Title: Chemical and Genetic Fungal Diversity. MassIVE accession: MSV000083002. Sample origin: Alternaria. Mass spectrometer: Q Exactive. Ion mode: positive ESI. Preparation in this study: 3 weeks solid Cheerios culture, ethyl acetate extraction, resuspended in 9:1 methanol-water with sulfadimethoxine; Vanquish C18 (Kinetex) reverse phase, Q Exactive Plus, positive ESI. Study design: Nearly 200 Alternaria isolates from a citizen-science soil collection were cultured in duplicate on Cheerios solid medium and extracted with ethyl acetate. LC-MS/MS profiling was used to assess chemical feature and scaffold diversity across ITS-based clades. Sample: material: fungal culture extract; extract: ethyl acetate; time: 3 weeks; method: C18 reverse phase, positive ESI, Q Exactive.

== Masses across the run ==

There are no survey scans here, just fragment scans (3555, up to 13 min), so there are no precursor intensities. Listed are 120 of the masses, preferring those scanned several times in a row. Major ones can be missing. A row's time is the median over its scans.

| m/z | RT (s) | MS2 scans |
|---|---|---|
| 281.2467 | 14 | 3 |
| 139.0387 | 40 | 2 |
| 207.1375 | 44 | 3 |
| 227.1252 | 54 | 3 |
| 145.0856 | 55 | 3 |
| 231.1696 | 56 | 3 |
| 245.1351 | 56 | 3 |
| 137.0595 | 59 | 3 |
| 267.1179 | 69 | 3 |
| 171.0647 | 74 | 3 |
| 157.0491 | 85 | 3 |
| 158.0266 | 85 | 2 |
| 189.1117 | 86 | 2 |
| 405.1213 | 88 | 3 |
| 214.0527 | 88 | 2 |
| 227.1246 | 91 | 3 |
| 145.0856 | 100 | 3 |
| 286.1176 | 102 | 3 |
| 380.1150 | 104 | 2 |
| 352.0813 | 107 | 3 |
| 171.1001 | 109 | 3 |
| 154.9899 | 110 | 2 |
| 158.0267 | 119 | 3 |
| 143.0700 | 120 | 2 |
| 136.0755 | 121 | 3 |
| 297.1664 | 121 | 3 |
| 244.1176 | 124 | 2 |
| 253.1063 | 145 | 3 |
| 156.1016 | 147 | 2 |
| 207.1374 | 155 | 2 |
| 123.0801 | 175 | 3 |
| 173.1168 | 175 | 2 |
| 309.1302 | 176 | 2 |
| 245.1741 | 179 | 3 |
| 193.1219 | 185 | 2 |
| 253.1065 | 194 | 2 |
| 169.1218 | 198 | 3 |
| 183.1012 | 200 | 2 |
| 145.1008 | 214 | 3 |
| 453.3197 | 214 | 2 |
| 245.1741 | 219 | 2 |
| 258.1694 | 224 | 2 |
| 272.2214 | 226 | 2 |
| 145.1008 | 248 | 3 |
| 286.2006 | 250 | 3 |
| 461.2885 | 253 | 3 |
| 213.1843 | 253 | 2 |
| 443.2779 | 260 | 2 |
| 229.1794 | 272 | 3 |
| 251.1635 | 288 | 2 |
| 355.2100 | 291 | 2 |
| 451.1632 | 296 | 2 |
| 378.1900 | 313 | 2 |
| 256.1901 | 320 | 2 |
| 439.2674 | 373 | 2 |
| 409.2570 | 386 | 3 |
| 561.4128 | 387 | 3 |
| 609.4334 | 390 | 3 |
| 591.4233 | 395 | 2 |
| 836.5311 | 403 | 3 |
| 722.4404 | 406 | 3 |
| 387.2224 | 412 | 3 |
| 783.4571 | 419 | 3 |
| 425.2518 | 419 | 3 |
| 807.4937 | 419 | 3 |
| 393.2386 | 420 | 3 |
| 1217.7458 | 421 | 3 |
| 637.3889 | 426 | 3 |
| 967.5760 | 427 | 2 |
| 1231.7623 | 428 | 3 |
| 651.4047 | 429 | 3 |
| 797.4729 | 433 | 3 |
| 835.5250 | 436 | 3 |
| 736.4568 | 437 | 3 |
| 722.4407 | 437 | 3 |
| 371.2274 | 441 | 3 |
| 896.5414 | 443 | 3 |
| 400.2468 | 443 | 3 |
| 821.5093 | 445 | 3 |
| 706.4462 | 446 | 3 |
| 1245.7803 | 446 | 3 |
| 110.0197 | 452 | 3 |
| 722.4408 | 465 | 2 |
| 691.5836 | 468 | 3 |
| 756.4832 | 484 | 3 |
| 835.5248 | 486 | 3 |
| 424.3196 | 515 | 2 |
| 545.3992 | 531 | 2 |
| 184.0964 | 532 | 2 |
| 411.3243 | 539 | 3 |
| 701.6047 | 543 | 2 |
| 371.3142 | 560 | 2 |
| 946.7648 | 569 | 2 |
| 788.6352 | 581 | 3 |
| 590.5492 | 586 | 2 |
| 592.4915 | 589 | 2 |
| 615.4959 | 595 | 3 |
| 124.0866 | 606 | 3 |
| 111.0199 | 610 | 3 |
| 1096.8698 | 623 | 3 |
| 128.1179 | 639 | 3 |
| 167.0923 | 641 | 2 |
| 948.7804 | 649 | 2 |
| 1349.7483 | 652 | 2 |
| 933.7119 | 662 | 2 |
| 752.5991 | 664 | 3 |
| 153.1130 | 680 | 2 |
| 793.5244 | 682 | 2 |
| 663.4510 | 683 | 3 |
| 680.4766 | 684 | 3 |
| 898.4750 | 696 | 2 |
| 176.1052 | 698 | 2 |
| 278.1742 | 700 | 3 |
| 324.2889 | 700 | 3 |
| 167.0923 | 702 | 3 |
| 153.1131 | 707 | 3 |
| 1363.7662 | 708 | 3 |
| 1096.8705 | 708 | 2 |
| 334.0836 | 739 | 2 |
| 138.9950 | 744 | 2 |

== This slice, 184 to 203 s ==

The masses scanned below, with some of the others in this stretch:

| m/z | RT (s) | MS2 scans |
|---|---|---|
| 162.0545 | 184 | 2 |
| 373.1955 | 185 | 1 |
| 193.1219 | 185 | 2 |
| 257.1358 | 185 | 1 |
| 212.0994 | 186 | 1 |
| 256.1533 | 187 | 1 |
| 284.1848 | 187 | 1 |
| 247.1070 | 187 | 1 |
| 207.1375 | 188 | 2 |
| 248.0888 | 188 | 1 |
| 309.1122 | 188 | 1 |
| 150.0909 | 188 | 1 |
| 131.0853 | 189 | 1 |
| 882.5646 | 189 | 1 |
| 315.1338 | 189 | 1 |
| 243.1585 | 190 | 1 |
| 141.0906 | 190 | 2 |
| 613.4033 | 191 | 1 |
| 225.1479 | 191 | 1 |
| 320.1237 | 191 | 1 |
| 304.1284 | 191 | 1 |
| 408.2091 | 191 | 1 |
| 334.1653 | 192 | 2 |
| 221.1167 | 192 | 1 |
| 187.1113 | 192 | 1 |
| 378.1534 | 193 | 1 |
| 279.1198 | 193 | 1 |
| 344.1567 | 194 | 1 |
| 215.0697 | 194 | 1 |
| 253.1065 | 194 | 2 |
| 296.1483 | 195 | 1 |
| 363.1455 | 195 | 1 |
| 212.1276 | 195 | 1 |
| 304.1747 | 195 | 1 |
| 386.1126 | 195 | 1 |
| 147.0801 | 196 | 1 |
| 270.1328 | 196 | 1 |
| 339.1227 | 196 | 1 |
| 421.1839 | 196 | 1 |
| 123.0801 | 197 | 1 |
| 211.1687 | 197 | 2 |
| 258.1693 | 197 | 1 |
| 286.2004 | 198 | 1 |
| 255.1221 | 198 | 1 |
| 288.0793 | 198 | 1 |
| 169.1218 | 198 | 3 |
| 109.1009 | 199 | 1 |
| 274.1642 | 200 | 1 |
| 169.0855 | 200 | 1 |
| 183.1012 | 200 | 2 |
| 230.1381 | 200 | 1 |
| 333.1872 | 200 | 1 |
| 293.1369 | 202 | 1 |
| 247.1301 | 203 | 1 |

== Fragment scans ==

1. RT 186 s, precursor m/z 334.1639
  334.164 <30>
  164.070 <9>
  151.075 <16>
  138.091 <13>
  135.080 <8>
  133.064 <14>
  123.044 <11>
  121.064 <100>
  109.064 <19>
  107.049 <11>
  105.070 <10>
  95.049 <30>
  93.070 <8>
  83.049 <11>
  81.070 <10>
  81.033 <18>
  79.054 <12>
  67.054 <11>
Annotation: Likely formula C18H23NO5 ([M+H]+, ion C18H24NO5+). Estimated probability 0.95.
Peak assignments: m/z 67.054 C5H7+; m/z 79.054 C6H7+; m/z 81.033 C5H5O+; m/z 81.070 C6H9+; m/z 83.049 C5H7O+; m/z 93.070 C7H9+; m/z 95.049 C6H7O+; m/z 105.070 C8H9+; m/z 107.049 C7H7O+; m/z 109.064 C7H9O+; m/z 121.064 C8H9O+; m/z 123.044 C7H7O2+; m/z 133.064 C9H9O+; m/z 135.080 C9H11O+; m/z 138.091 C8H12NO+; m/z 151.075 C9H11O2+; m/z 164.070 C9H10NO2+; m/z 334.164 C18H24NO5+ precursor

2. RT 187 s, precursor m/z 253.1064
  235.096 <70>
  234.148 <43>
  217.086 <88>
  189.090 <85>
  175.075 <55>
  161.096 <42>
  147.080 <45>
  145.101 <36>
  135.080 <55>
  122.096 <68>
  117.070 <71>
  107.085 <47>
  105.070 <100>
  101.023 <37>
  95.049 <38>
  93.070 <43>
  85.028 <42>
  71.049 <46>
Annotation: Likely formula C13H16O5 ([M+H]+, ion C13H17O5+). Estimated probability 0.82.
Peak assignments: m/z 71.049 C4H7O+; m/z 85.028 C4H5O2+; m/z 93.070 C7H9+; m/z 95.049 C6H7O+; m/z 101.023 C4H5O3+; m/z 105.070 C8H9+; m/z 107.085 C8H11+; m/z 117.070 C9H9+; m/z 135.080 C9H11O+; m/z 145.101 C11H13+; m/z 147.080 C10H11O+; m/z 161.096 C11H13O+ (loss of C2H4O4); m/z 175.075 C11H11O2+ (loss of C2H6O3); m/z 189.090 C12H13O2+ (loss of CH2O2 + H2O); m/z 217.086 C13H13O3+ (loss of 2 H2O); m/z 235.096 C13H15O4+ (loss of H2O)

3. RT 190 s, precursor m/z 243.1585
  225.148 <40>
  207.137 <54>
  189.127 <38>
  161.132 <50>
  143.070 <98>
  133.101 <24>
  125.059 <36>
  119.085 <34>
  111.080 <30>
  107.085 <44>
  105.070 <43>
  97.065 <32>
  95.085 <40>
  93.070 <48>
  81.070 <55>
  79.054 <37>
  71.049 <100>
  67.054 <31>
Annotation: Ion formula C13H23O4+; adduct and structure open. Estimated probability 1.00.
Peak assignments: m/z 67.054 C5H7+; m/z 71.049 C4H7O+; m/z 79.054 C6H7+; m/z 81.070 C6H9+; m/z 93.070 C7H9+; m/z 95.085 C7H11+; m/z 97.065 C6H9O+; m/z 105.070 C8H9+; m/z 107.085 C8H11+; m/z 111.080 C7H11O+; m/z 119.085 C9H11+; m/z 125.059 C7H9O2+; m/z 133.101 C10H13+; m/z 143.070 C7H11O3+; m/z 161.132 C12H17+; m/z 189.127 C13H17O+ (loss of 3 H2O); m/z 207.137 C13H19O2+ (loss of 2 H2O); m/z 225.148 C13H21O3+ (loss of H2O)

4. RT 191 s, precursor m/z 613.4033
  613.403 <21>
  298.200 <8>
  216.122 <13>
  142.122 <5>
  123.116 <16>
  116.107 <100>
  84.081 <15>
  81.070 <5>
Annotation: Tentative composition C32H57N2O9+. Estimated probability 0.78.
Peak assignments: m/z 81.070 C6H9+; m/z 84.081 C5H10N+; m/z 116.107 C6H14NO+; m/z 123.116 C9H15+; m/z 142.122 C8H16NO+; m/z 216.122 C10H18NO4+; m/z 298.200 C16H28NO4+; m/z 613.403 C32H57N2O9+ precursor

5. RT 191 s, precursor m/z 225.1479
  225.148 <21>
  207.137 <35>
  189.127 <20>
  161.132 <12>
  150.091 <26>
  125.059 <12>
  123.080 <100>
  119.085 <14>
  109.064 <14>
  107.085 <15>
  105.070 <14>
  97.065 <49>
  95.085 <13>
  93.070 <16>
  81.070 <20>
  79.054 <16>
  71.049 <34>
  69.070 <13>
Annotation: Ion formula C13H21O3+; adduct and structure open. Estimated probability 0.99.
Peak assignments: m/z 69.070 C5H9+; m/z 71.049 C4H7O+; m/z 79.054 C6H7+; m/z 81.070 C6H9+; m/z 93.070 C7H9+; m/z 95.085 C7H11+; m/z 97.065 C6H9O+; m/z 105.070 C8H9+; m/z 107.085 C8H11+; m/z 109.064 C7H9O+; m/z 119.085 C9H11+; m/z 123.080 C8H11O+; m/z 125.059 C7H9O2+; m/z 161.132 C12H17+ (loss of CH2O2 + H2O); m/z 189.127 C13H17O+ (loss of 2 H2O); m/z 207.137 C13H19O2+ (loss of H2O); m/z 225.148 C13H21O3+ precursor

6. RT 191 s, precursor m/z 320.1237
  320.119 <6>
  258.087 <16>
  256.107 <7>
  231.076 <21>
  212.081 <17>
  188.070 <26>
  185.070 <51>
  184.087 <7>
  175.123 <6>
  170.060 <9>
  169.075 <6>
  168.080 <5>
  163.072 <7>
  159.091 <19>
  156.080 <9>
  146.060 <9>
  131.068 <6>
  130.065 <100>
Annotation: [M+H]+ of C15H17N3O5; a weak lead is COC(=O)NCC(=O)NC(Cc1c[nH]c2ccccc12)C(=O)O or something close to it. Estimated probability 0.51.
Peak assignments: m/z 130.065 C9H8N+; m/z 146.060 C9H8NO+; m/z 156.080 C11H10N+; m/z 159.091 C10H11N2+; m/z 168.080 C12H10N+; m/z 169.075 C11H9N2+; m/z 170.060 C11H8NO+; m/z 175.123 C11H15N2+; m/z 184.087 C11H10N3+; m/z 185.070 C11H9N2O+; m/z 188.070 C11H10NO2+; m/z 212.081 C12H10N3O+; m/z 231.076 C12H11N2O3+ (loss of C3H7NO2); m/z 256.107 C14H14N3O2+ (loss of CH2O2 + H2O); m/z 258.087 C13H12N3O3+ (loss of C2H6O2); m/z 320.119 C15H18N3O5+ precursor

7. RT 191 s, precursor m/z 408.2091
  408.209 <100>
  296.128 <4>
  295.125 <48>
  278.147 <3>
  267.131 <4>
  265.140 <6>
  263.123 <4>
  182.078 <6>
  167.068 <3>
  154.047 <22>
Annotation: Likely formula C18H31N3O6 ([M+Na]+, ion C18H31N3NaO6+). Estimated probability 0.94.
Peak assignments: m/z 154.047 C5H9NNaO3+; m/z 167.068 C7H12NaO3+; m/z 182.078 C7H13NNaO3+; m/z 263.123 C10H19N2O6+; m/z 265.140 C13H22NaO4+; m/z 267.131 C11H20N2NaO4+; m/z 278.147 C12H21N3NaO3+; m/z 295.125 C12H20N2NaO5+; m/z 408.209 C18H31N3NaO6+ precursor

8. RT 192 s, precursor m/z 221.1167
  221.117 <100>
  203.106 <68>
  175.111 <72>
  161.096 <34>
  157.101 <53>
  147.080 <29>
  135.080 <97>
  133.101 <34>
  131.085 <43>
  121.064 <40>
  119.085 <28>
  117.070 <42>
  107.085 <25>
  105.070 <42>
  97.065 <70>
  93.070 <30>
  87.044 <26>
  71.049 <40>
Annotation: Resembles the [M+H-H2O]+ spectrum of artemisinin (CC1CCC2C(C)C(=O)OC3OC4(C)CCC1C32OO4, m/z 265.1434); the precursor differs by -C2H4O. 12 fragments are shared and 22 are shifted. That gives C13H17O3+. The formula is firmer than the structure.
Peak assignments: m/z 71.049 C4H7O+; m/z 93.070 C7H9+; m/z 97.065 C6H9O+; m/z 105.070 C8H9+; m/z 107.085 C8H11+; m/z 117.070 C9H9+; m/z 119.085 C9H11+; m/z 121.064 C8H9O+; m/z 131.085 C10H11+ (loss of C3H6O3); m/z 133.101 C10H13+ (loss of C3H4O3); m/z 135.080 C9H11O+ (loss of C4H6O2); m/z 147.080 C10H11O+ (loss of C3H6O2); m/z 157.101 C12H13+ (loss of CH2O2 + H2O); m/z 161.096 C11H13O+ (loss of C2H4O2); m/z 175.111 C12H15O+ (loss of CH2O2); m/z 203.106 C13H15O2+ (loss of H2O); m/z 221.117 C13H17O3+ precursor

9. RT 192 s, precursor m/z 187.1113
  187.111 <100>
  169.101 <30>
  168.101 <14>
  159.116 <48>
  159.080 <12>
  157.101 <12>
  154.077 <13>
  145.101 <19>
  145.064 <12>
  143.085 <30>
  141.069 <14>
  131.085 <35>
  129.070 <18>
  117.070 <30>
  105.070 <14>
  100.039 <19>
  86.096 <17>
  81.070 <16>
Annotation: Losses from the precursor: H2O to 169.101, CO to 159.116, C2H2O to 145.101, C2H6O to 141.069. Low-mass fragments fit 169.101 C13H13+, 159.116 C12H15+, 157.101 C12H13+, 145.101 C11H13+, 143.085 C11H11+, 141.069 C11H9+, 131.085 C10H11+, 129.070 C10H9+, 117.070 C9H9+, 105.070 C8H9+, 81.070 C6H9+. No formula scored well. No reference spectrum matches.

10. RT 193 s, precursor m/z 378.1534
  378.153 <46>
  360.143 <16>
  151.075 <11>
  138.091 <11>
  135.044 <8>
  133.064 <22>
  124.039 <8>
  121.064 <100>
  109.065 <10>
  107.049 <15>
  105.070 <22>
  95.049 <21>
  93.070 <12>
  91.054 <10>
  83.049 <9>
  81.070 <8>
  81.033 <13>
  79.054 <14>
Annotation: Tentative composition C19H24NO7+. Estimated probability 0.85.
Peak assignments: m/z 79.054 C6H7+; m/z 81.033 C5H5O+; m/z 81.070 C6H9+; m/z 83.049 C5H7O+; m/z 91.054 C7H7+; m/z 93.070 C7H9+; m/z 95.049 C6H7O+; m/z 105.070 C8H9+; m/z 107.049 C7H7O+; m/z 109.065 C7H9O+; m/z 121.064 C8H9O+; m/z 124.039 C6H6NO2+; m/z 133.064 C9H9O+; m/z 135.044 C8H7O2+; m/z 138.091 C8H12NO+; m/z 151.075 C9H11O2+; m/z 360.143 C19H22NO6+ (loss of H2O); m/z 378.153 C19H24NO7+ precursor

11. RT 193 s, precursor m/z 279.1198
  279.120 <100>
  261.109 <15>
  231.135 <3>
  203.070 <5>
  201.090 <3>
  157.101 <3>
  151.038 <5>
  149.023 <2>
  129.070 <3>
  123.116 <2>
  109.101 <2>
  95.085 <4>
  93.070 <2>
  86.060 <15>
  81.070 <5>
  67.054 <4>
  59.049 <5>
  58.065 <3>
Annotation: Ion formula C13H20NaO5+; adduct and structure open. Another ion of the same compound would help confirm this. Estimated probability 0.95.
Peak assignments: m/z 59.049 C3H7O+; m/z 67.054 C5H7+; m/z 81.070 C6H9+; m/z 93.070 C7H9+; m/z 95.085 C7H11+; m/z 109.101 C8H13+; m/z 123.116 C9H15+; m/z 129.070 C10H9+; m/z 149.023 C8H5O3+; m/z 151.038 C8H7O3+; m/z 157.101 C12H13+; m/z 201.090 C13H13O2+; m/z 261.109 C13H18NaO4+ (loss of H2O); m/z 279.120 C13H20NaO5+ precursor

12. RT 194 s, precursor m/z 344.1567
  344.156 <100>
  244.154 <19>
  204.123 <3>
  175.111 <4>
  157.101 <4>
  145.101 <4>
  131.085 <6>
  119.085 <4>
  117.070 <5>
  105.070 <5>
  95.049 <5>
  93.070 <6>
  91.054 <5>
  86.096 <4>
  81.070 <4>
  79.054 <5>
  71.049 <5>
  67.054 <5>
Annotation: Tentative composition C16H23N3NaO4+. A better scan would help confirm this. Estimated probability 0.84.
Peak assignments: m/z 67.054 C5H7+; m/z 71.049 C4H7O+; m/z 79.054 C6H7+; m/z 81.070 C6H9+; m/z 86.096 C5H12N+; m/z 91.054 C7H7+; m/z 93.070 C7H9+; m/z 95.049 C6H7O+; m/z 105.070 C8H9+; m/z 117.070 C9H9+; m/z 119.085 C9H11+; m/z 131.085 C10H11+; m/z 145.101 C11H13+; m/z 157.101 C12H13+; m/z 175.111 C12H15O+; m/z 204.123 C9H18NO4+; m/z 244.154 C12H22NO4+; m/z 344.156 C16H23N3NaO4+ precursor

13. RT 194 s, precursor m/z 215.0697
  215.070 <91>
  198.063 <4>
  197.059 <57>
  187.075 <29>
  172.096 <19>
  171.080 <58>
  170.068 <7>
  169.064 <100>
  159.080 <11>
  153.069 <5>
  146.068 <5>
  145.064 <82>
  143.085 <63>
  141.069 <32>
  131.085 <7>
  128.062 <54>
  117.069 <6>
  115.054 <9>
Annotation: Ion formula C13H11O3+; adduct and structure open. Estimated probability 1.00.
Peak assignments: m/z 115.054 C9H7+; m/z 117.069 C9H9+ (loss of C4H2O3); m/z 128.062 C10H8+•; m/z 131.085 C10H11+ (loss of C3O3); m/z 141.069 C11H9+ (loss of C2H2O3); m/z 143.085 C11H11+ (loss of C2O3); m/z 145.064 C10H9O+ (loss of C3H2O2); m/z 153.069 C12H9+ (loss of CH2O3); m/z 159.080 C11H11O+ (loss of C2O2); m/z 169.064 C12H9O+ (loss of CH2O2); m/z 171.080 C12H11O+ (loss of CO2); m/z 187.075 C12H11O2+ (loss of CO); m/z 197.059 C13H9O2+ (loss of H2O); m/z 215.070 C13H11O3+ precursor

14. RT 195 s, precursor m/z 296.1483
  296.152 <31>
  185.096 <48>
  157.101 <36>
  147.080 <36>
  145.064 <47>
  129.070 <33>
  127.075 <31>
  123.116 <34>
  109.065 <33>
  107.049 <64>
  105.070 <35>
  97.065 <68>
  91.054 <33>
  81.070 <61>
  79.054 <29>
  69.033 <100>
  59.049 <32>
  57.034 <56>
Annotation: Ion formula C15H22NO5+; adduct and structure open. Estimated probability 1.00.
Peak assignments: m/z 57.034 C3H5O+; m/z 59.049 C3H7O+; m/z 69.033 C4H5O+; m/z 79.054 C6H7+; m/z 81.070 C6H9+; m/z 91.054 C7H7+; m/z 97.065 C6H9O+; m/z 105.070 C8H9+; m/z 107.049 C7H7O+; m/z 109.065 C7H9O+; m/z 123.116 C9H15+; m/z 127.075 C7H11O2+; m/z 129.070 C10H9+; m/z 145.064 C10H9O+; m/z 147.080 C10H11O+; m/z 157.101 C12H13+; m/z 185.096 C13H13O+; m/z 296.152 C15H22NO5+ precursor

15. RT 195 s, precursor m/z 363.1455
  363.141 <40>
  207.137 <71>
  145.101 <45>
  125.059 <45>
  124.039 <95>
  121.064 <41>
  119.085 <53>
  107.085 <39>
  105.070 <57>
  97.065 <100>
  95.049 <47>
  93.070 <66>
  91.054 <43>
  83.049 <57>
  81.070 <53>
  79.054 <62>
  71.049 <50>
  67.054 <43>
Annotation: Low-mass fragments fit 145.101 C11H13+, 125.059 C7H9O2+, 124.039 C6H6NO2+, 121.064 C8H9O+, 119.085 C9H11+, 107.085 C8H11+, 105.070 C8H9+, 97.065 C6H9O+, 95.049 C6H7O+, 93.070 C7H9+, 91.054 C7H7+, 83.049 C5H7O+, 81.070 C6H9+, 79.054 C6H7+, 71.049 C4H7O+, 67.054 C5H7+. Commonly read as 91.054 (benzyl or tropylium), though other structures fit. Formula candidates: C19H24ClN2O3+, score 0.17. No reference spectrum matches.

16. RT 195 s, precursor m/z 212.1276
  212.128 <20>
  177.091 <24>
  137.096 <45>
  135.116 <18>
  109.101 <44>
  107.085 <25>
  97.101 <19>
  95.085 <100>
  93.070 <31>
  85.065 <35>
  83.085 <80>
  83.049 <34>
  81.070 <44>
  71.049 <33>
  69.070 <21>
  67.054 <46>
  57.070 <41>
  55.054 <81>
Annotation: Ion formula C11H18NO3+; adduct and structure open. Estimated probability 0.98.
Peak assignments: m/z 55.054 C4H7+; m/z 57.070 C4H9+; m/z 67.054 C5H7+; m/z 69.070 C5H9+; m/z 71.049 C4H7O+; m/z 81.070 C6H9+; m/z 83.049 C5H7O+; m/z 83.085 C6H11+; m/z 85.065 C5H9O+; m/z 93.070 C7H9+; m/z 95.085 C7H11+; m/z 97.101 C7H13+; m/z 107.085 C8H11+; m/z 109.101 C8H13+; m/z 135.116 C10H15+ (loss of CH3NO3); m/z 137.096 C9H13O+ (loss of C2H5NO2); m/z 177.091 C11H13O2+ (loss of H2O + NH3); m/z 212.128 C11H18NO3+ precursor

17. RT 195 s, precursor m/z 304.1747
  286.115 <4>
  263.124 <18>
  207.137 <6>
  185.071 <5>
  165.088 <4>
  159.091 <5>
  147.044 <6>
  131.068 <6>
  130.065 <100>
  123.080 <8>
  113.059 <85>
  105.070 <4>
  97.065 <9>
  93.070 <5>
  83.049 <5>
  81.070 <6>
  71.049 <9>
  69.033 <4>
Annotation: Ion formula C14H26NO6+; adduct and structure open. A better scan would help confirm this. Estimated probability 0.92.
Peak assignments: m/z 69.033 C4H5O+; m/z 71.049 C4H7O+; m/z 81.070 C6H9+; m/z 83.049 C5H7O+; m/z 93.070 C7H9+; m/z 97.065 C6H9O+; m/z 105.070 C8H9+; m/z 113.059 C6H9O2+; m/z 123.080 C8H11O+; m/z 147.044 C9H7O2+; m/z 207.137 C13H19O2+

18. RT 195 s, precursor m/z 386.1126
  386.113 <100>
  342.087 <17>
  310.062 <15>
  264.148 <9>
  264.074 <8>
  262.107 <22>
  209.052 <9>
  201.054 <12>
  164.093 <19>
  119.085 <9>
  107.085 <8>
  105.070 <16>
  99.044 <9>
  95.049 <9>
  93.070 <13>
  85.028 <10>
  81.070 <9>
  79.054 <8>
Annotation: Low-mass fragments fit 164.093 C7H10N5+, 119.085 C9H11+, 107.085 C8H11+, 105.070 C8H9+, 99.044 C5H7O2+, 95.049 C6H7O+, 93.070 C7H9+, 85.028 C4H5O2+, 81.070 C6H9+, 79.054 C6H7+. No formula scored well. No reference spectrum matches.

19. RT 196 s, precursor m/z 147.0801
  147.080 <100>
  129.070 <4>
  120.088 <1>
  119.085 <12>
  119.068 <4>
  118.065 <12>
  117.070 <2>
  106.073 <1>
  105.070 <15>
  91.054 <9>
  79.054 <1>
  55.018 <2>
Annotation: Ion formula C10H11O+; adduct and structure open. Possibly formed in the source. Estimated probability 1.00.
Peak assignments: m/z 55.018 C3H3O+ (loss of C7H8); m/z 79.054 C6H7+ (loss of C4H4O); m/z 91.054 C7H7+ (loss of C3H4O); m/z 105.070 C8H9+ (loss of C2H2O); m/z 117.070 C9H9+ (loss of CH2O); m/z 119.085 C9H11+ (loss of CO); m/z 129.070 C10H9+ (loss of H2O); m/z 147.080 C10H11O+ precursor

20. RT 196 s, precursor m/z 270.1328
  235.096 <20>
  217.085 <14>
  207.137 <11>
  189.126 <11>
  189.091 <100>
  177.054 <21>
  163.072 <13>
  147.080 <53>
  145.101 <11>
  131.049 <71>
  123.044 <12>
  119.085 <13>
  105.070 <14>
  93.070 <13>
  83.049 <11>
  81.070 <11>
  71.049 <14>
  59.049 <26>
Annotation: Comes out with scan 2, and together they fit one molecule, C13H16O5, as [M+H]+ there and [M+NH4]+ here. That would make the ion C13H20NO5+.
Peak assignments: m/z 59.049 C3H7O+; m/z 71.049 C4H7O+; m/z 81.070 C6H9+; m/z 83.049 C5H7O+; m/z 93.070 C7H9+; m/z 105.070 C8H9+; m/z 119.085 C9H11+; m/z 123.044 C7H7O2+; m/z 131.049 C9H7O+; m/z 145.101 C11H13+; m/z 147.080 C10H11O+; m/z 177.054 C10H9O3+; m/z 189.091 C12H13O2+; m/z 217.085 C13H13O3+ (loss of 2 H2O + NH3); m/z 235.096 C13H15O4+ (loss of H2O + NH3)

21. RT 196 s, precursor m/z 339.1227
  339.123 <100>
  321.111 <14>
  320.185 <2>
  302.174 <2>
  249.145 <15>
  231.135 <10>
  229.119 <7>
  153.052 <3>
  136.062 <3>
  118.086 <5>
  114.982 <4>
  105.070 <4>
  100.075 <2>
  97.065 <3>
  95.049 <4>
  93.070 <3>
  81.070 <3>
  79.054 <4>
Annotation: Low-mass fragments fit 136.062 C5H6N5+, 118.086 C5H12NO2+, 105.070 C8H9+, 100.075 C5H10NO+, 97.065 C6H9O+, 95.049 C6H7O+, 93.070 C7H9+, 81.070 C6H9+, 79.054 C6H7+. Commonly read as 136.062 (protonated adenine), though other structures fit. Formula candidates: C13H19N6O3S+, score 0.42. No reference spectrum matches.

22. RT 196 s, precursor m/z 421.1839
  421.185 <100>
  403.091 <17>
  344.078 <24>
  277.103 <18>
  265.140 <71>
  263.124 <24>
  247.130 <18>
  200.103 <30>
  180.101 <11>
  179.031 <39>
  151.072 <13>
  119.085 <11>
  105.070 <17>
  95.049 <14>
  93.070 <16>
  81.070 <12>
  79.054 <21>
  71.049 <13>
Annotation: Tentative composition C22H29O8+. A better scan would help confirm this. Much of the strong signal is not assigned to this ion.

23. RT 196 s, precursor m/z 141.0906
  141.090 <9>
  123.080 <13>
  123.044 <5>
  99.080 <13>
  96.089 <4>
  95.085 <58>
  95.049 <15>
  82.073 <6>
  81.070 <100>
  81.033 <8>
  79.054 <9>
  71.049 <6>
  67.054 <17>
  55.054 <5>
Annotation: Ion formula C8H13O2+; adduct and structure open. Estimated probability 1.00.
Peak assignments: m/z 55.054 C4H7+ (loss of C4H6O2); m/z 67.054 C5H7+ (loss of C3H6O2); m/z 71.049 C4H7O+ (loss of C4H6O); m/z 79.054 C6H7+ (loss of C2H6O2); m/z 81.033 C5H5O+ (loss of C3H8O); m/z 81.070 C6H9+ (loss of C2H4O2); m/z 95.049 C6H7O+ (loss of C2H6O); m/z 95.085 C7H11+ (loss of CH2O2); m/z 99.080 C6H11O+ (loss of C2H2O); m/z 123.080 C8H11O+ (loss of H2O); m/z 141.090 C8H13O2+ precursor

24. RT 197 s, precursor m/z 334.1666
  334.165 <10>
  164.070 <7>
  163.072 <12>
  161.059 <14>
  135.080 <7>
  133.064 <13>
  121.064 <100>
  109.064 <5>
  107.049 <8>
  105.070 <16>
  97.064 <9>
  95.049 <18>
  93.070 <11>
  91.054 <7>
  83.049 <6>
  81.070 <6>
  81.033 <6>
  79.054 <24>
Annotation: Tentative composition C15H28NO5S+. The call may need more than this one scan. Estimated probability 0.72.
Peak assignments: m/z 79.054 C6H7+; m/z 81.033 C5H5O+; m/z 81.070 C6H9+; m/z 83.049 C5H7O+; m/z 91.054 C7H7+; m/z 93.070 C7H9+; m/z 95.049 C6H7O+; m/z 97.064 C6H9O+; m/z 105.070 C8H9+; m/z 107.049 C7H7O+; m/z 109.064 C7H9O+; m/z 121.064 C8H9O+; m/z 133.064 C9H9O+; m/z 135.080 C9H11O+; m/z 161.059 C10H9O2+; m/z 164.070 C9H10NO2+; m/z 334.165 C15H28NO5S+ precursor

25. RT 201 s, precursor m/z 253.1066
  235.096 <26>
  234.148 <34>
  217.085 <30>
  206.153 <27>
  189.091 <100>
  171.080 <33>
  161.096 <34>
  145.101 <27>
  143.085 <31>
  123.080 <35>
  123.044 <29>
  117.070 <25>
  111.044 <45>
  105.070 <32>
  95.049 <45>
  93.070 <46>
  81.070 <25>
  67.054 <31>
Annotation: Likely formula C13H16O5 ([M+H]+, ion C13H17O5+). Estimated probability 0.93.
Chance of each structure for C13H16O5 [M+H]+: 8-(3-hydroxy-5-oxocyclopenten-1-yl)-2-oxooct-7-enoic acid, O=C(O)C(=O)CCCCC=CC1=CC(O)CC1=O: 0.06; CC=CCC1=CCC(C2=CC(=O)OC2O)OC1O: 0.06; Roussoellide, C=C1OC(=O)C2(C(C=CC)C=CC(O)C2O)C1O: 0.05; not listed: 0.83
Peak assignments: m/z 67.054 C5H7+; m/z 81.070 C6H9+; m/z 93.070 C7H9+; m/z 95.049 C6H7O+; m/z 105.070 C8H9+; m/z 111.044 C6H7O2+; m/z 117.070 C9H9+; m/z 123.044 C7H7O2+; m/z 123.080 C8H11O+; m/z 143.085 C11H11+; m/z 145.101 C11H13+; m/z 161.096 C11H13O+ (loss of C2H4O4); m/z 171.080 C12H11O+; m/z 189.091 C12H13O2+ (loss of CH2O2 + H2O); m/z 217.085 C13H13O3+ (loss of 2 H2O); m/z 235.096 C13H15O4+ (loss of H2O)

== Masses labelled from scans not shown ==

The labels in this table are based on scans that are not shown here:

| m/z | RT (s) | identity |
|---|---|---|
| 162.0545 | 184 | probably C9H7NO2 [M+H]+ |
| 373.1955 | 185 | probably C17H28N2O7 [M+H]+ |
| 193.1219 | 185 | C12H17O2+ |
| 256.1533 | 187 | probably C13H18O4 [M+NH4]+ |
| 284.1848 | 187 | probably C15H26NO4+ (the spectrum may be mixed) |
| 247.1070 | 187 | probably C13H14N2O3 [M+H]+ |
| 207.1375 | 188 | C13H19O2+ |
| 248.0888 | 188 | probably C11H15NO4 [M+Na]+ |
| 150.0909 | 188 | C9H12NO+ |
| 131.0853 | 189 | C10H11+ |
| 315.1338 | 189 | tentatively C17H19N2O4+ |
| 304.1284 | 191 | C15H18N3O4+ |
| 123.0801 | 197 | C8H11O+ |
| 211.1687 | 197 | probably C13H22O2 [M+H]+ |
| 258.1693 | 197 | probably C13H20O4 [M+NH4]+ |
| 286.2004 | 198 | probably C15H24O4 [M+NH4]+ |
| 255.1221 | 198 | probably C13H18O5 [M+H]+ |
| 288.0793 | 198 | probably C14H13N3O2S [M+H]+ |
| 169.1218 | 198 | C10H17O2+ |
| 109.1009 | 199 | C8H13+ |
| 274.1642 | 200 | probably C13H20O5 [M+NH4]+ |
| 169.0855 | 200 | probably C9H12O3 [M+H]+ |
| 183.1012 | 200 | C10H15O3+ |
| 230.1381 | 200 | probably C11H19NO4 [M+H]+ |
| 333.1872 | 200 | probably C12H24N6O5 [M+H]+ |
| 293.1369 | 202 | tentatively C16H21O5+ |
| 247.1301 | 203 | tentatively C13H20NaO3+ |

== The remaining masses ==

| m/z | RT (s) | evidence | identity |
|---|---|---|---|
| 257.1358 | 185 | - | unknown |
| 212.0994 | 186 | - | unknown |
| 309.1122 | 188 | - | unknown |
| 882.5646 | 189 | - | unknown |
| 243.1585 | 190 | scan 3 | C13H23O4+ |
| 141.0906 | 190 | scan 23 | C8H13O2+ |
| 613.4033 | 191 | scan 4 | tentatively C32H57N2O9+ |
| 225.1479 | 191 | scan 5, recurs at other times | C13H21O3+ (perhaps background, or a peak's tail) |
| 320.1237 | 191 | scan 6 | tentatively COC(=O)NCC(=O)NC(Cc1c[nH]c2ccccc12)C(=O)O or an isomer, C15H17N3O5 [M+H]+ |
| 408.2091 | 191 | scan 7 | probably C18H31N3O6 [M+Na]+ |
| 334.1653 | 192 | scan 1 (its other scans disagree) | probably C18H23NO5 [M+H]+ |
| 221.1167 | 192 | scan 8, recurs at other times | C13H17O3+ (perhaps background, or a peak's tail) |
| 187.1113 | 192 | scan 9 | unknown |
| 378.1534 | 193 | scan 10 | tentatively C19H24NO7+ |
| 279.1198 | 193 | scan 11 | probably C13H20NaO5+ |
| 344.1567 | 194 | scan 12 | tentatively C16H23N3NaO4+ |
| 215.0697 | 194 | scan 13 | C13H11O3+ |
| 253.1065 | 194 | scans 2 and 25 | probably C13H16O5 [M+H]+ |
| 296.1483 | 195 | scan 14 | C15H22NO5+ |
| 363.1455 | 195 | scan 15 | unknown |
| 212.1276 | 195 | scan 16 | C11H18NO3+ |
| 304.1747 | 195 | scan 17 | probably C14H26NO6+ |
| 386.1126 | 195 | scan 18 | unknown |
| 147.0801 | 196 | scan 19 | C10H11O+ |
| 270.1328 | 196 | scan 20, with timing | probably [M+NH4]+ of the molecule that gives 253.1065 (C13H16O5) |
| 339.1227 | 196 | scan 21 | unknown |
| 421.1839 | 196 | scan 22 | tentatively C22H29O8+ (the spectrum may be mixed) |

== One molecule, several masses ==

- At 194 s, 2 masses probably come from one molecule, C13H16O5: 253.1065 [M+H]+ and 270.1328 [M+NH4]+.